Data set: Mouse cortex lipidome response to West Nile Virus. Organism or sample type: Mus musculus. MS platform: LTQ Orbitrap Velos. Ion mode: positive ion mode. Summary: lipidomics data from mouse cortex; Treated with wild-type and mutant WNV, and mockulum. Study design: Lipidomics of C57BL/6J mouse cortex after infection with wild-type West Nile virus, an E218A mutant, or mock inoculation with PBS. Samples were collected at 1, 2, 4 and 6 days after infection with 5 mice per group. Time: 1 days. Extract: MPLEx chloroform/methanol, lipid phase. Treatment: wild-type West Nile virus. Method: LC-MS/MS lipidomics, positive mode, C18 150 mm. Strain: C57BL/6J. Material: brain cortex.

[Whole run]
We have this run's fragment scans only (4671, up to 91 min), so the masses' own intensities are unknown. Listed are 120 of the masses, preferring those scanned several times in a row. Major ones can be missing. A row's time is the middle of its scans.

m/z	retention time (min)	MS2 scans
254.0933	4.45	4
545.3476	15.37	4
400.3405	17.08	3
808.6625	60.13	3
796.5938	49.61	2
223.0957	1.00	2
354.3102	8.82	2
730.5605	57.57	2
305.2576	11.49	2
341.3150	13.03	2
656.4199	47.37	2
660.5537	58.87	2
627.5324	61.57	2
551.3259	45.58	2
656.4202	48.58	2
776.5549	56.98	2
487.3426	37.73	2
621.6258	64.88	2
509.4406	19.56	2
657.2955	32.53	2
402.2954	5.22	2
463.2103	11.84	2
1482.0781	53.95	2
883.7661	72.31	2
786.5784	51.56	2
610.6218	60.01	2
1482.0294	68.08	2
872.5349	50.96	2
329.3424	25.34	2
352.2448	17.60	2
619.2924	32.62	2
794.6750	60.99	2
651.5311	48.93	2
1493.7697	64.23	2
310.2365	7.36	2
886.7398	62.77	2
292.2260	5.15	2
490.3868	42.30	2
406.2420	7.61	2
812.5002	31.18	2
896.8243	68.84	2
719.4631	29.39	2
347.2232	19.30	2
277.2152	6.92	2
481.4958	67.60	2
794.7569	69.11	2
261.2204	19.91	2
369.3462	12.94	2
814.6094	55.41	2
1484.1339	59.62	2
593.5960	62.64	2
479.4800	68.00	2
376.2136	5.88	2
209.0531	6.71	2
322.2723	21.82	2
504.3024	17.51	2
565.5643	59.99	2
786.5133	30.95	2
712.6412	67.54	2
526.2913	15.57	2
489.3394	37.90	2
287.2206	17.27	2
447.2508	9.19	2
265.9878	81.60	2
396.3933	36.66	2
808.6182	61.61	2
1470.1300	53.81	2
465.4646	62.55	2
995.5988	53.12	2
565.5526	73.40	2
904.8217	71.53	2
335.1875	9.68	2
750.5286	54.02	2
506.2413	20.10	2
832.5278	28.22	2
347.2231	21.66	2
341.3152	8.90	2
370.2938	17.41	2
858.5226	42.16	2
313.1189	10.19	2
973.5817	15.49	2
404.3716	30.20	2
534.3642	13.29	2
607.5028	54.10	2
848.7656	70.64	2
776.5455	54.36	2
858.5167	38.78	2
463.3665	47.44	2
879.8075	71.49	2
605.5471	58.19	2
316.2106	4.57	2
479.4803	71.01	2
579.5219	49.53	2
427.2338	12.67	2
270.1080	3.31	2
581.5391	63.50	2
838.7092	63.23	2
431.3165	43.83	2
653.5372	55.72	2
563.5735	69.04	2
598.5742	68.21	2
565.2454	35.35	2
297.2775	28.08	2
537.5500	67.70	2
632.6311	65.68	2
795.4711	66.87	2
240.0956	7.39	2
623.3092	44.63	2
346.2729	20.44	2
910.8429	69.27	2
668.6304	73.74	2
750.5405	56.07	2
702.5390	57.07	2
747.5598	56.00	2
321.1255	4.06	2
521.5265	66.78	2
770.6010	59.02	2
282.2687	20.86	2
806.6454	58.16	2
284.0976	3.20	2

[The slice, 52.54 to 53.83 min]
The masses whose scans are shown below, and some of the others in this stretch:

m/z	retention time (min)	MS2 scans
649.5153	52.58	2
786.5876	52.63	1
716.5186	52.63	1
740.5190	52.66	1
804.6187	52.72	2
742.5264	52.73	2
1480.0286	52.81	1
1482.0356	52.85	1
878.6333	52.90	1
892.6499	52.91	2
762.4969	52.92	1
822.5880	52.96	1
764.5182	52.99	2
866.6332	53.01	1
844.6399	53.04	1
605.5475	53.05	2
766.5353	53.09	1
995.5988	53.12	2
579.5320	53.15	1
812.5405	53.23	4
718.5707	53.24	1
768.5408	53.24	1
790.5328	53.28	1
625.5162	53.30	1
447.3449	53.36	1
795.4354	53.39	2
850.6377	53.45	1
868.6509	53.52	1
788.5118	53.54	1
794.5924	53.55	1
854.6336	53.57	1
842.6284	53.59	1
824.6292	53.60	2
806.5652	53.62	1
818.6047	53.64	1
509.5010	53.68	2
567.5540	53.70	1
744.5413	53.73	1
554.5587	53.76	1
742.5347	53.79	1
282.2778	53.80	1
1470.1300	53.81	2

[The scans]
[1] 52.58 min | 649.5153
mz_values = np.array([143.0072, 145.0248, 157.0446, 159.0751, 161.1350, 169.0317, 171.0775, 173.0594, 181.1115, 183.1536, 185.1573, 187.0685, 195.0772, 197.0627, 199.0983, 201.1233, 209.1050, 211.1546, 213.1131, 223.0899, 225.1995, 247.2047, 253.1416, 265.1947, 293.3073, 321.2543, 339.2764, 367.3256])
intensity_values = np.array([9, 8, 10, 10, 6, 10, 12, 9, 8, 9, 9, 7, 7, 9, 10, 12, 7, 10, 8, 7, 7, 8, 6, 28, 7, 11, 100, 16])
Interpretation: Ion formula probably C43H69O4+. This scan alone may not settle the call. Much of the strong signal is not assigned to this ion.

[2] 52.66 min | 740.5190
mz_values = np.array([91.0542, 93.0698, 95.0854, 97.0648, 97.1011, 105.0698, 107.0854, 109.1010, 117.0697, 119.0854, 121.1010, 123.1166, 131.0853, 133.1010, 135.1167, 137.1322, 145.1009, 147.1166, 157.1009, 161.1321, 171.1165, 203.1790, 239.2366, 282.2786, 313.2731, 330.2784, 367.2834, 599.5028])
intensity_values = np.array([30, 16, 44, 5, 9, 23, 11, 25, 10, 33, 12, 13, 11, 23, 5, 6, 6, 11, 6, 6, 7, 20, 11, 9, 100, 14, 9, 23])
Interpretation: Lipid PE 36:4 (C41H74NO8P, [M+H]+); chains and positions are not fixed.
Peak formulas, by exact mass: 91.0542: C7H7+ | 93.0698: C7H9+ | 95.0854: C7H11+ | 97.0648: C6H9O+ | 97.1011: C7H13+ | 105.0698: C8H9+ | 107.0854: C8H11+ | 109.1010: C8H13+ | 117.0697: C9H9+ | 119.0854: C9H11+ | 121.1010: C9H13+ | 123.1166: C9H15+ | 131.0853: C10H11+ | 133.1010: C10H13+ | 135.1167: C10H15+ | 137.1322: C10H17+ | 145.1009: C11H13+ | 147.1166: C11H15+ | 157.1009: C12H13+ | 161.1321: C12H17+ | 171.1165: C13H15+ | 203.1790: C15H23+ | 239.2366: C16H31O+ | 282.2786: C18H36NO+ | 313.2731: C19H37O3+ | 330.2784: C22H36NO+ | 367.2834: C22H39O4+ | 599.5028: C39H67O4+ (loss of C2H8NO4P)

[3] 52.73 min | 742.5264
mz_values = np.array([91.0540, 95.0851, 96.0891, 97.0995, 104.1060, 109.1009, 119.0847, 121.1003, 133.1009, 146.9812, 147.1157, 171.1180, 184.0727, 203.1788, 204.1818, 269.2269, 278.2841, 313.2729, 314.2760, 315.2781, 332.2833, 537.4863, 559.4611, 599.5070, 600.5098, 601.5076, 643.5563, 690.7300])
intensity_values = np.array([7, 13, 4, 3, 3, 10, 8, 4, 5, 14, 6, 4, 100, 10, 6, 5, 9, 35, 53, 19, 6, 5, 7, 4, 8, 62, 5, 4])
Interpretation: Ion formula probably C41H75NO8P+. The selected precursor is its M+2 isotope peak.

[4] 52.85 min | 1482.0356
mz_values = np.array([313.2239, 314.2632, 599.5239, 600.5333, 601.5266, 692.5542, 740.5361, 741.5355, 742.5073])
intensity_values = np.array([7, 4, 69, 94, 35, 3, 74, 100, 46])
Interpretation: Ion formula probably C83H151O17P2+. This scan alone may not settle the call. Much of the strong signal is not assigned to this ion.

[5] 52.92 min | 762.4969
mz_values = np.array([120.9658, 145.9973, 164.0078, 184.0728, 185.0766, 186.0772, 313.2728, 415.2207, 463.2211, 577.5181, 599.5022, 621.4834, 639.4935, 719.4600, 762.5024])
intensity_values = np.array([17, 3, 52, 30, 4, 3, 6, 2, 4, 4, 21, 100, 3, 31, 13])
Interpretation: Composition C41H74NNaO8P+; not identified further. Likely class: Glycerophospholipids.
Peak formulas, by exact mass: 164.0078: C2H8NNaO4P+ | 313.2728: C19H37O3+ | 463.2211: C23H37NaO6P+ | 621.4834: C39H66NaO4+ (loss of C2H8NO4P) | 719.4600: C39H69NaO8P+ (loss of C2H5N) | 762.5024: precursor

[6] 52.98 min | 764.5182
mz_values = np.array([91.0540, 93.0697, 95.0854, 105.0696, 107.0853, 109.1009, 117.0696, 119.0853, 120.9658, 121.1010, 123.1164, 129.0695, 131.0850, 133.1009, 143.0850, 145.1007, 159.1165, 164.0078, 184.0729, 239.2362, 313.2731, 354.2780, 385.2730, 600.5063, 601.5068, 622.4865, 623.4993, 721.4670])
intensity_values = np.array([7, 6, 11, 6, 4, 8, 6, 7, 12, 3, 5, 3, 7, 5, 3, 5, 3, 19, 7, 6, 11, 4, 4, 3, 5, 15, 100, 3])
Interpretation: Composition C43H75NO8P+; not identified further.

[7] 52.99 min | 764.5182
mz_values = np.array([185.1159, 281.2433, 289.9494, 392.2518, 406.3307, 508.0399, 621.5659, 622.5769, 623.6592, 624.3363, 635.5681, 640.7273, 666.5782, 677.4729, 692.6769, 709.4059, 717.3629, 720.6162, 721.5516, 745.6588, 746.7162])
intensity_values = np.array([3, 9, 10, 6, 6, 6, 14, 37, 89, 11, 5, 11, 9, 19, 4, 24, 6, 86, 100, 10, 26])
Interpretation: Ion formula probably C43H75NO8P+. This scan alone may not settle the call.

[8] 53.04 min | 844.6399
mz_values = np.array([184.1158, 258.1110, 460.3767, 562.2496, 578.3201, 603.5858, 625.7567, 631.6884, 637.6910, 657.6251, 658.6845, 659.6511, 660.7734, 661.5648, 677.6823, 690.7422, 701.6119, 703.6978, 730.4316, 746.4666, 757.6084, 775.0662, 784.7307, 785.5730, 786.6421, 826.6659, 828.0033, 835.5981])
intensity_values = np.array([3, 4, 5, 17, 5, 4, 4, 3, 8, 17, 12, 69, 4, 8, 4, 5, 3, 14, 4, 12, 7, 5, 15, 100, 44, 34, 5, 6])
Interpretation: Ion formula probably C47H91NO9P+. This scan alone may not settle the call.

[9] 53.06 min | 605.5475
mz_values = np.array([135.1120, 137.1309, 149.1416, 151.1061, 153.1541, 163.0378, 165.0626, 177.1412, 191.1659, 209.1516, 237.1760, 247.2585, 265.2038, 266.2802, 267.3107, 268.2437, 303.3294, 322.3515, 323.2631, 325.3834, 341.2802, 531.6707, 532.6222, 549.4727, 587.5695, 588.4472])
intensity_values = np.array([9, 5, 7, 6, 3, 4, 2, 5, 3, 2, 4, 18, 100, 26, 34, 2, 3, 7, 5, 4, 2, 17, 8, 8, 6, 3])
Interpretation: Ion formula probably C39H73O4+.

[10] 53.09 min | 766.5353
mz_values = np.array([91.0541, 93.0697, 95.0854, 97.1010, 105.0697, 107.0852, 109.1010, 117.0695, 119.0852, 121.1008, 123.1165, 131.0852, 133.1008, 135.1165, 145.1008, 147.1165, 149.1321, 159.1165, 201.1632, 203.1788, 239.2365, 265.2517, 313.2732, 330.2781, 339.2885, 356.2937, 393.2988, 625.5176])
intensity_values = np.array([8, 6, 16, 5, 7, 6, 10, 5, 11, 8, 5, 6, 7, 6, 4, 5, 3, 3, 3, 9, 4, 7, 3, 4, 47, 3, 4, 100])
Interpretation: phosphatidylethanolamine; PE 38:5; C43H76NO8P; [M+H]+.
Peak formulas, by exact mass: 91.0541: C7H7+ | 93.0697: C7H9+ | 95.0854: C7H11+ | 97.1010: C7H13+ | 105.0697: C8H9+ | 107.0852: C8H11+ | 109.1010: C8H13+ | 117.0695: C9H9+ | 119.0852: C9H11+ | 121.1008: C9H13+ | 123.1165: C9H15+ | 131.0852: C10H11+ | 133.1008: C10H13+ | 135.1165: C10H15+ | 145.1008: C11H13+ | 147.1165: C11H15+ | 203.1788: C15H23+ | 265.2517: C18H33O+ | 330.2781: C22H36NO+ | 339.2885: C21H39O3+ | 625.5176: C41H69O4+ (loss of C2H8NO4P)

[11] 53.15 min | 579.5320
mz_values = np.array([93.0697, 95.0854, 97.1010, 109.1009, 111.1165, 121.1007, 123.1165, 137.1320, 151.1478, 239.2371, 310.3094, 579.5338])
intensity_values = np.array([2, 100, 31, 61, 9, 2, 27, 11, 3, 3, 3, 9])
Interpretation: Ion formula probably C37H71O4+.
Peak formulas, by exact mass: 95.0854: C7H11+ | 97.1010: C7H13+ | 109.1009: C8H13+ | 111.1165: C8H15+ | 123.1165: C9H15+ | 137.1320: C10H17+ | 579.5338: precursor

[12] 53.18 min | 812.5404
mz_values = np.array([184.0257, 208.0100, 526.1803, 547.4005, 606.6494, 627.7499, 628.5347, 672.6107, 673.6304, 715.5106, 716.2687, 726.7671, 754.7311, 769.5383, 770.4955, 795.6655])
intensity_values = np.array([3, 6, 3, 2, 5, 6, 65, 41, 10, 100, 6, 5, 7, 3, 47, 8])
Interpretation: Ion formula probably C44H79NO10P+.

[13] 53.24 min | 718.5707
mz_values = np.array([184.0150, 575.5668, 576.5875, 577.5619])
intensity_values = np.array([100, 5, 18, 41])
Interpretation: Ion formula probably C40H81NO7P+.
Peak formulas, by exact mass: 184.0150: C7H7NO3P+

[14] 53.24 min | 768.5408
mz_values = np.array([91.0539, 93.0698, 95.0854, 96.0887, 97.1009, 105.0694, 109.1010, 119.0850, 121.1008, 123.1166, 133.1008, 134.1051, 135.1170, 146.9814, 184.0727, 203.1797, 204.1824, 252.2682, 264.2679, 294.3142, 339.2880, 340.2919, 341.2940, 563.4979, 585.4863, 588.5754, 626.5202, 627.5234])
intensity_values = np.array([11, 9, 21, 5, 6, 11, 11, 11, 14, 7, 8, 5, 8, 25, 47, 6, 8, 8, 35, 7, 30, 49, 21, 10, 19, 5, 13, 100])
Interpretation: Ion formula probably C43H77NO8P+. The selected precursor is its M+2 isotope peak.

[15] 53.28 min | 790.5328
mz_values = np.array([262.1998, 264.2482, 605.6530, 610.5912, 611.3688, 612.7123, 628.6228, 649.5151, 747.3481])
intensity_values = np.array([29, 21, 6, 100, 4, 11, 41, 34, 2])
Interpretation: Level 3: PE 40:7 | C45H76NO8P | [M+H]+.
Peak formulas, by exact mass: 262.1998: C13H28NO4+ | 610.5912: C42H76NO+ (loss of C3HO7P)

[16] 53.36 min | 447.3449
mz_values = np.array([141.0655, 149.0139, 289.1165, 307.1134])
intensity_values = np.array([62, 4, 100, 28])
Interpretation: Ion formula probably C28H47O4+. This scan alone may not settle the call. Much of the strong signal is not assigned to this ion.

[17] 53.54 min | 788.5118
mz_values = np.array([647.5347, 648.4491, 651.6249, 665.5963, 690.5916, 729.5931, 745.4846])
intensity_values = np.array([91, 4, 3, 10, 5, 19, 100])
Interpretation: Ion formula probably C43H76NNaO8P+. This scan alone may not settle the call.

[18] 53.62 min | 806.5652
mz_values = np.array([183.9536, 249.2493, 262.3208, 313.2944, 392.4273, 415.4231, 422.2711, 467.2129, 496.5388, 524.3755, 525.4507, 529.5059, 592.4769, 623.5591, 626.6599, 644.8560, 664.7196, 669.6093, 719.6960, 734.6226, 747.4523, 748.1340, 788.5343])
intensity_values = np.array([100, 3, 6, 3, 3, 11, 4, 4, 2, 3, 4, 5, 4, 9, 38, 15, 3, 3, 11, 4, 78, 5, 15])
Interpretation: Ion formula probably C46H81NO8P+. Much of the strong signal is not assigned to this ion.

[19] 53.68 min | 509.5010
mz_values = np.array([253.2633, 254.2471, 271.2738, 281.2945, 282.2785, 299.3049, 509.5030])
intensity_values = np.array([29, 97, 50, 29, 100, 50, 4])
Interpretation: [M+H]+ of C32H64N2O2; probably N-[2-(tetradecanoylamino)ethyl]hexadecanamide, CCCCCCCCCCCCCCCC(=O)NCCNC(=O)CCCCCCCCCCCCC or a near isomer. Likely class: Fatty Acyls.
Peak formulas, by exact mass: 253.2633: C16H33N2+ | 254.2471: C16H32NO+ | 271.2738: C16H35N2O+ | 281.2945: C18H37N2+ | 282.2785: C18H36NO+ | 299.3049: C18H39N2O+ | 509.5030: precursor

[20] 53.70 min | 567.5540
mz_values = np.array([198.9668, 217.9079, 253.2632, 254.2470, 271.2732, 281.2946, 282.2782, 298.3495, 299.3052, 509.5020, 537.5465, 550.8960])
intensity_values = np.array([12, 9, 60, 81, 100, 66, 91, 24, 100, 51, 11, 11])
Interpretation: Neutral losses: CH2O to 537.5465. Ranked ion formulas (unconfirmed): C34H71N4O2+ 0.32. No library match.

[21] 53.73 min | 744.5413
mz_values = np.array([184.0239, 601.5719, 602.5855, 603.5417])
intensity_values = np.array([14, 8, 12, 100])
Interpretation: Ion formula probably C41H77NO8P+. The selected precursor is its M+2 isotope peak.

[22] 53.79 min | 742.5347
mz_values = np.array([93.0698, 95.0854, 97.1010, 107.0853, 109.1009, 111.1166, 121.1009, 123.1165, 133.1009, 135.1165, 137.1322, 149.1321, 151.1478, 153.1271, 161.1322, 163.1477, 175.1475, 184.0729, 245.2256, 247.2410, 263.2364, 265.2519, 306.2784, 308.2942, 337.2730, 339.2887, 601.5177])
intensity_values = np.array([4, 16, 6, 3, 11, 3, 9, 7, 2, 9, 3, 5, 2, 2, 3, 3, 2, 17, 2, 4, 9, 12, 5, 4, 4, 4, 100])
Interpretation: Composition C41H77NO8P+; not identified further. Likely class: Glycerophospholipids.
Peak formulas, by exact mass: 95.0854: C7H11+ | 97.1010: C7H13+ | 109.1009: C8H13+ | 121.1009: C9H13+ | 123.1165: C9H15+ | 135.1165: C10H15+ | 149.1321: C11H17+ | 184.0729: C5H15NO4P+ | 263.2364: C18H31O+ | 265.2519: C18H33O+ | 306.2784: C20H36NO+ | 339.2887: C21H39O3+ | 601.5177: C39H69O4+ (loss of C2H8NO4P)

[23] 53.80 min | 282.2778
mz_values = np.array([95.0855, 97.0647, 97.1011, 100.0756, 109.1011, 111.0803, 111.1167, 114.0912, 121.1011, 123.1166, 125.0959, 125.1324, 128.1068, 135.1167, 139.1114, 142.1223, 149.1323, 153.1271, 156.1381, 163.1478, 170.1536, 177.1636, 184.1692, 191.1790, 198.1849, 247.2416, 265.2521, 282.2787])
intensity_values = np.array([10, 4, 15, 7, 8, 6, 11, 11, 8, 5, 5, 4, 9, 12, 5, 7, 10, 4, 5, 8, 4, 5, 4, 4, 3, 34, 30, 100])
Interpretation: A weak lead: FA 18:1 amide, C18H35NO, [M+H]+.
Peak formulas, by exact mass: 95.0855: C7H11+ (loss of C11H25NO) | 97.0647: C6H9O+ (loss of C12H27N) | 97.1011: C7H13+ (loss of C11H23NO) | 100.0756: C5H10NO+ (loss of C13H26) | 109.1011: C8H13+ (loss of C10H23NO) | 111.0803: C7H11O+ (loss of C11H25N) | 111.1167: C8H15+ (loss of C10H21NO) | 114.0912: C6H12NO+ (loss of C12H24) | 121.1011: C9H13+ | 123.1166: C9H15+ (loss of C9H21NO) | 125.0959: C8H13O+ (loss of C10H23N) | 125.1324: C9H17+ (loss of C9H19NO) | 128.1068: C7H14NO+ (loss of C11H22) | 135.1167: C10H15+ | 139.1114: C9H15O+ (loss of C9H21N) | 142.1223: C8H16NO+ (loss of C10H20) | 149.1323: C11H17+ | 153.1271: C10H17O+ (loss of C8H19N) | 156.1381: C9H18NO+ (loss of C9H18) | 170.1536: C10H20NO+ (loss of C8H16) | 184.1692: C11H22NO+ (loss of C7H14) | 198.1849: C12H24NO+ (loss of C6H12) | 247.2416: C18H31+ (loss of H2O + NH3) | 265.2521: C18H33O+ (loss of NH3) | 282.2787: precursor

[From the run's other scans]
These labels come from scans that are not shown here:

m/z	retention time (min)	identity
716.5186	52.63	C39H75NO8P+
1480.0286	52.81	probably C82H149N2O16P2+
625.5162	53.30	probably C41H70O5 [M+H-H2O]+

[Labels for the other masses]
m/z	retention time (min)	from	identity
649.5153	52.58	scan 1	tentatively C43H69O4+ (the spectrum may be mixed)
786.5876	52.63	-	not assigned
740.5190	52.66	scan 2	PE 36:4, C41H74NO8P [M+H]+
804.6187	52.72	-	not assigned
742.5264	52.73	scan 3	perhaps an isotope peak of C41H75NO8P+
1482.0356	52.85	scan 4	tentatively C83H151O17P2+ (the spectrum may be mixed)
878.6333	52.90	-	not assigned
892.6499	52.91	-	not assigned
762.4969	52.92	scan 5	C41H74NNaO8P+
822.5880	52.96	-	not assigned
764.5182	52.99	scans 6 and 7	probably C43H75NO8P+
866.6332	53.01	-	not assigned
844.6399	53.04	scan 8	tentatively C47H91NO9P+
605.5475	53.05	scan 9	tentatively C39H73O4+
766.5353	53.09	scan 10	PE 38:5, C43H76NO8P [M+H]+
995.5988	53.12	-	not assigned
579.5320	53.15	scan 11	tentatively C37H71O4+
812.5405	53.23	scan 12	tentatively C44H79NO10P+
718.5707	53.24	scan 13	tentatively C40H81NO7P+
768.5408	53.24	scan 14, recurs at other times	perhaps an isotope peak of C43H77NO8P+ (perhaps background, or a peak's tail)
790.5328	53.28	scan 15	PE 40:7, C45H76NO8P [M+H]+
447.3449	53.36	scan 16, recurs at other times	tentatively C28H47O4+ (the spectrum may be mixed) (perhaps background, or a peak's tail)
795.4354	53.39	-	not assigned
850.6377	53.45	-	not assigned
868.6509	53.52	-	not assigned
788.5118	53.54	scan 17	tentatively C43H76NNaO8P+
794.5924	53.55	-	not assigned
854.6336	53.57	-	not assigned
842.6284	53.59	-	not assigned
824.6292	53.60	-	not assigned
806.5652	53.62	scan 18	tentatively C46H81NO8P+ (the spectrum may be mixed)
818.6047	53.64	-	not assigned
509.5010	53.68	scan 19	likely N-[2-(tetradecanoylamino)ethyl]hexadecanamide or an isomer, C32H64N2O2 [M+H]+, usually a lab contaminant
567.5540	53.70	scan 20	not assigned
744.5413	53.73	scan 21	perhaps an isotope peak of C41H77NO8P+
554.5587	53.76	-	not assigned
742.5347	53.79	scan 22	C41H77NO8P+
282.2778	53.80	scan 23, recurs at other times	tentatively FA 18:1 amide, C18H35NO [M+H]+, usually a lab contaminant (perhaps background, or a peak's tail)
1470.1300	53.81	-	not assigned